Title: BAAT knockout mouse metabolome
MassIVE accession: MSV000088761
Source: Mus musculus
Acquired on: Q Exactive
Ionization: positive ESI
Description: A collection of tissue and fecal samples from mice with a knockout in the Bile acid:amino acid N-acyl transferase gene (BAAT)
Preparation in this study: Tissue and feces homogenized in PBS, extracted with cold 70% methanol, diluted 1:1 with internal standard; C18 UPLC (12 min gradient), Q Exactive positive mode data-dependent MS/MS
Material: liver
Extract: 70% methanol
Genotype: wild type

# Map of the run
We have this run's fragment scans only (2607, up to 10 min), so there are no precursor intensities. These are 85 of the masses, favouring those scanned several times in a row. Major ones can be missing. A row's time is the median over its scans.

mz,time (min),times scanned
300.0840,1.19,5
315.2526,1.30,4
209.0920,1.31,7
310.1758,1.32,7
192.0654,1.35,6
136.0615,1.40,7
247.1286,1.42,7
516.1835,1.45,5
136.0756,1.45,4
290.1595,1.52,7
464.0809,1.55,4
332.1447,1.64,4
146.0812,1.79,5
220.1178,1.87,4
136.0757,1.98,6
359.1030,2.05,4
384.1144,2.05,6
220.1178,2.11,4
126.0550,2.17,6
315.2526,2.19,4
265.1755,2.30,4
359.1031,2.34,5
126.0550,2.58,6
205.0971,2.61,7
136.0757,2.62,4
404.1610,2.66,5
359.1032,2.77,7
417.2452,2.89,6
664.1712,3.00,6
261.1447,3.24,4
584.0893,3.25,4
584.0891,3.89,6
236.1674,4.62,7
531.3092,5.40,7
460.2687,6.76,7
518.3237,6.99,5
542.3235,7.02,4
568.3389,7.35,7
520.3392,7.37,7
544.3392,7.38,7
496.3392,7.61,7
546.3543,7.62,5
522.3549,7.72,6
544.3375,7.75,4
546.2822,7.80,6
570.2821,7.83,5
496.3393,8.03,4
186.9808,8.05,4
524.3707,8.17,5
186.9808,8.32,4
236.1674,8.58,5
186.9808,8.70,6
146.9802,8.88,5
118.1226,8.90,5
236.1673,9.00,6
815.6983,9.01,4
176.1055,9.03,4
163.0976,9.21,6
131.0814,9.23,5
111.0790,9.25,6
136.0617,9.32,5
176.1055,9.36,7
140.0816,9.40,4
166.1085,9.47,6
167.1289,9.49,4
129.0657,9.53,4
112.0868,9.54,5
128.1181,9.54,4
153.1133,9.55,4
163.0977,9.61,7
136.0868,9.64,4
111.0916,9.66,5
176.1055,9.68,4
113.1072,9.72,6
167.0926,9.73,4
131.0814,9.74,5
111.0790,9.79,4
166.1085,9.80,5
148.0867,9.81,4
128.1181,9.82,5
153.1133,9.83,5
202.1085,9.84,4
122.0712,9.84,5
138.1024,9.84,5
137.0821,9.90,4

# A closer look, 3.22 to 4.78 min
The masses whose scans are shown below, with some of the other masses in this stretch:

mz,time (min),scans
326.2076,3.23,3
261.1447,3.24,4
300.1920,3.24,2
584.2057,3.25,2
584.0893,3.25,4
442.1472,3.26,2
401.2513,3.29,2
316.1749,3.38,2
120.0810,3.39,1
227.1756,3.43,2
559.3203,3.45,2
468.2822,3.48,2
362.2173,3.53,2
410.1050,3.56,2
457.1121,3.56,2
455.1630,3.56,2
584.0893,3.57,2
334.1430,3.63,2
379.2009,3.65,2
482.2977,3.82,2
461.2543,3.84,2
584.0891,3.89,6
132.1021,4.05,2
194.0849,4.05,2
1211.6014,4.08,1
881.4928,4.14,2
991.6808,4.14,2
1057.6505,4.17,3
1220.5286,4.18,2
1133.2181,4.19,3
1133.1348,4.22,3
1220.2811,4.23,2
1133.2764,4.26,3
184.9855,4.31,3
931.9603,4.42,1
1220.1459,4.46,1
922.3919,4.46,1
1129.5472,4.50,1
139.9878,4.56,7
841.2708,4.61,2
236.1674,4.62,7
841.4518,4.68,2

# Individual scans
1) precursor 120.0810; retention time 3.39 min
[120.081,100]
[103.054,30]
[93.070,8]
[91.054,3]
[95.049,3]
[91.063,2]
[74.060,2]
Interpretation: The ion is C8H10N+. Confidence 1.00.

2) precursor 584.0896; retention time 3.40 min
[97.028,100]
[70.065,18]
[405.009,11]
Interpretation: C15H24N2O17P2, [M+NH4]+: Uridine diphosphate glucose or an isomer (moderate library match). O=c1ccn(C2OC(COP(=O)(O)OP(=O)(O)OC3OC(CO)C(O)C(O)C3O)C(O)C2O)c(=O)[nH]1

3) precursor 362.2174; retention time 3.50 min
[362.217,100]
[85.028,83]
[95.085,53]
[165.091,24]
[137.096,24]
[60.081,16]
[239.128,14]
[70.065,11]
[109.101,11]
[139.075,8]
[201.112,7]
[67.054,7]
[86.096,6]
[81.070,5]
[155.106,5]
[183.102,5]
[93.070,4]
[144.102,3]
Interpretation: [M+H]+ of CAR 10:1;O3, C17H31NO7. Confidence 0.98.

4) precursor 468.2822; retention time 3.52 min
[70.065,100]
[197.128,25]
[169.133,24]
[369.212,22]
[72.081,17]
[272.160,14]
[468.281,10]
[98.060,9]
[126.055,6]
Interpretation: C22H38N5O6+; most likely C22H37N5O6 as [M+H]+. No structure assigned. Confidence 0.96.
Structure candidates for C22H37N5O6 [M+H]+, most likely first: 20% CC(C)C(N)C(=O)N1CCCC1C(=O)N1CCCC1C(=O)NC(C(=O)NCC(=O)O)C(C)C (in silico); 80% not listed

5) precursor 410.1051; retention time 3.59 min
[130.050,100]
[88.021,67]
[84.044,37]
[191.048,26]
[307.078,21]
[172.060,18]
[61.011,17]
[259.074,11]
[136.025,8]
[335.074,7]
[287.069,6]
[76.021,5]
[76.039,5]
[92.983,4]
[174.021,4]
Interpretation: C14H24N3O7S2+; most likely C14H23N3O7S2 as [M+H]+. No structure assigned. Confidence 0.99. Class: Carboxylic acids and derivatives.
Structure candidates for C14H23N3O7S2 [M+H]+, most likely first: 21% CSCSCC(NC(=O)CCC(NC(C)=O)C(=O)O)C(=O)NCC(=O)O (in silico); 8% CSCSCC(NC(=O)C(CCC(=O)O)NC(C)=O)C(=O)NCC(=O)O; 71% not listed

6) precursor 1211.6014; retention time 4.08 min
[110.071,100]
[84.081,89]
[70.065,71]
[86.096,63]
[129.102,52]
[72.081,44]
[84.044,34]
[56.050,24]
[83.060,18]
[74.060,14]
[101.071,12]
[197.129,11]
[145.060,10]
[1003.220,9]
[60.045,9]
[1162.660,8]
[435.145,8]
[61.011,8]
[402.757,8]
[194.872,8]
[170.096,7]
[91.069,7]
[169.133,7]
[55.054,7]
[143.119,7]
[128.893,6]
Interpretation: Fragments with one fitting formula: 110.071 C5H8N3+, 86.096 C5H12N+, 84.081 C5H10N+, 72.081 C4H10N+, 70.065 C4H8N+. Formula: undetermined. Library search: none.

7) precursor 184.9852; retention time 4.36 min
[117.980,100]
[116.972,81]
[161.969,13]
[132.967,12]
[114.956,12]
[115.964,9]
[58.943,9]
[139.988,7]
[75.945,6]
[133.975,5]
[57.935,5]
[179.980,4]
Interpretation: Reads as inorganic or metal-containing ion. Confidence 0.80.

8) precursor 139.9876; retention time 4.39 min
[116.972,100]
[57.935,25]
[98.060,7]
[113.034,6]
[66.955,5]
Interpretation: Reads as inorganic or metal-containing ion. A better scan would help confirm this. Confidence 0.78.

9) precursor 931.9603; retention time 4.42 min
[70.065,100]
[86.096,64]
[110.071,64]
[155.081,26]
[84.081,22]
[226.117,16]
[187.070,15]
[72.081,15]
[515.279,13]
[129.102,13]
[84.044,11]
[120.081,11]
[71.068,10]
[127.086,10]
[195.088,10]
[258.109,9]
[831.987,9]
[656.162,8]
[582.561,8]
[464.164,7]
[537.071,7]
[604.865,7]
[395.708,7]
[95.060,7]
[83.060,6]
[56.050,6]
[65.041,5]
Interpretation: Fragments with one fitting formula: 155.081 C7H11N2O2+, 110.071 C5H8N3+, 86.096 C5H12N+, 84.081 C5H10N+, 70.065 C4H8N+. Formula: undetermined. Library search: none.

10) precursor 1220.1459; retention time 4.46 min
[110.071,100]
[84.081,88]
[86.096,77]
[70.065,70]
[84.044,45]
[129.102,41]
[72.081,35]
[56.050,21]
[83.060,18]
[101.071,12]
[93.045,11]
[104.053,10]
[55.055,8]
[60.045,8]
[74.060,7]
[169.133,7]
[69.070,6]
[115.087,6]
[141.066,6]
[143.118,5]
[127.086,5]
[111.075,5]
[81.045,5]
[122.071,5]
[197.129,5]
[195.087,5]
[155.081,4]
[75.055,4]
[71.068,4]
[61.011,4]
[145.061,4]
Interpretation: Fragments with one fitting formula: 110.071 C5H8N3+, 86.096 C5H12N+, 84.081 C5H10N+, 84.044 C4H6NO+, 70.065 C4H8N+. Formula: undetermined. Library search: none.

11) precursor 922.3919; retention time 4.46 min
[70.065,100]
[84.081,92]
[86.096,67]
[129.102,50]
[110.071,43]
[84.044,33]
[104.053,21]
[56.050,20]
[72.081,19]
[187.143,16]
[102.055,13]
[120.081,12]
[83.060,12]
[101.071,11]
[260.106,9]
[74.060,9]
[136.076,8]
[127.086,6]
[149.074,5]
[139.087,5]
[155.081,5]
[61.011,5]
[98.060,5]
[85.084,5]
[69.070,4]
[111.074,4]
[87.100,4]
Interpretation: Fragments with one fitting formula: 110.071 C5H8N3+, 86.096 C5H12N+, 84.081 C5H10N+, 84.044 C4H6NO+, 70.065 C4H8N+. Formula: undetermined. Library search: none.

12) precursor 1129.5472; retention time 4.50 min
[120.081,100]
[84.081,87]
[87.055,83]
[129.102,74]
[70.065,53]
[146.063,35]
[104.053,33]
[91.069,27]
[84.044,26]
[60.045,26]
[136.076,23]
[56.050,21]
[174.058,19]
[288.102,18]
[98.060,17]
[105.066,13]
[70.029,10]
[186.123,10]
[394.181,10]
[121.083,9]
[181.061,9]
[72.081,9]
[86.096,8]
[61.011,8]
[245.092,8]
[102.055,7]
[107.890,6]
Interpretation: Fragments with one fitting formula: 87.055 C3H7N2O+, 84.081 C5H10N+, 84.044 C4H6NO+, 70.065 C4H8N+, 60.045 C2H6NO+. Formula: undetermined. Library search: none.

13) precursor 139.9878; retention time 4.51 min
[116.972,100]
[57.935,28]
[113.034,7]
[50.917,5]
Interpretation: Reads as inorganic or metal-containing ion. Confidence 0.65.

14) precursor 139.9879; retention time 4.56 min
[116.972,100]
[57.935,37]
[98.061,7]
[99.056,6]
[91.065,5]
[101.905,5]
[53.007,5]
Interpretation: Reads as inorganic or metal-containing ion. A better scan would help confirm this. Confidence 0.78.

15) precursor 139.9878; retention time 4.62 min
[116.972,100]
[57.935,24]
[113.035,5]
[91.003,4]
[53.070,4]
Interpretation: Reads as inorganic or metal-containing ion. Confidence 0.65.

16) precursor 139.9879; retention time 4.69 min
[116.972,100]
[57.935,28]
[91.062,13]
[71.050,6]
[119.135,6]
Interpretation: Reads as inorganic or metal-containing ion. A better scan would help confirm this. Confidence 0.78.

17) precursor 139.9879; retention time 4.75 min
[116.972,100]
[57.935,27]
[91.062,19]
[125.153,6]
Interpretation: Reads as inorganic or metal-containing ion. A better scan would help confirm this. Confidence 0.78.

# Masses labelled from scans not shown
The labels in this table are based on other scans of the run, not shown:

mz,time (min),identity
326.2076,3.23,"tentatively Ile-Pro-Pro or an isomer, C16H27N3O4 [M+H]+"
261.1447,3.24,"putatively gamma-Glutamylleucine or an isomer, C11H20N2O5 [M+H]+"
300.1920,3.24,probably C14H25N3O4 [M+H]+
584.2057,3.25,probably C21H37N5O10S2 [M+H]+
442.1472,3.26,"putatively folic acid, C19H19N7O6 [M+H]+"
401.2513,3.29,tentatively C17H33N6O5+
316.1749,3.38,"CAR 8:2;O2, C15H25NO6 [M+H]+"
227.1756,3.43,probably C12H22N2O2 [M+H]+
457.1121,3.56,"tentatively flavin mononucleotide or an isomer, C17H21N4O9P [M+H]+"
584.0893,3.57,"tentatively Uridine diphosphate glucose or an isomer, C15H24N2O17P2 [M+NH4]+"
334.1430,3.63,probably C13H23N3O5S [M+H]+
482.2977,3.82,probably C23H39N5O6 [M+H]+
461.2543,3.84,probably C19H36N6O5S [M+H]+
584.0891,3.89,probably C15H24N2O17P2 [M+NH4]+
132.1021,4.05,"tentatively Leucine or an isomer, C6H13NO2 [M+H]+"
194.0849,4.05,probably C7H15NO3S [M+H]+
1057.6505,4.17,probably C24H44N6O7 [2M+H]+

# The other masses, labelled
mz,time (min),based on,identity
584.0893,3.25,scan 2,"tentatively Uridine diphosphate glucose or an isomer, C15H24N2O17P2 [M+NH4]+"
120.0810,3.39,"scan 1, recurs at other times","C8H10N+ (perhaps background, or a peak's tail)"
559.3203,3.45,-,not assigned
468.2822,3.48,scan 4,probably C22H37N5O6 [M+H]+
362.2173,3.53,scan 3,"CAR 10:1;O3, C17H31NO7 [M+H]+"
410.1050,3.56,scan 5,probably C14H23N3O7S2 [M+H]+
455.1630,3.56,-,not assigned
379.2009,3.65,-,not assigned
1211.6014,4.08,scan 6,not assigned
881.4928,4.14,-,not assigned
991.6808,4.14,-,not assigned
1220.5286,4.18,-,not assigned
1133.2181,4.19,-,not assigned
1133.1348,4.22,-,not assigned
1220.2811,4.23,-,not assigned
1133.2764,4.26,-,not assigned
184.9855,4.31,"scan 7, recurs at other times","probably an inorganic or metal-containing ion (perhaps background, or a peak's tail)"
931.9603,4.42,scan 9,not assigned
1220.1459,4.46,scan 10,not assigned
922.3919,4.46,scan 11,not assigned
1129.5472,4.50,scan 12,not assigned
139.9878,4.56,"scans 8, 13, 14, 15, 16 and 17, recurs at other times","probably an inorganic or metal-containing ion (perhaps background, or a peak's tail)"
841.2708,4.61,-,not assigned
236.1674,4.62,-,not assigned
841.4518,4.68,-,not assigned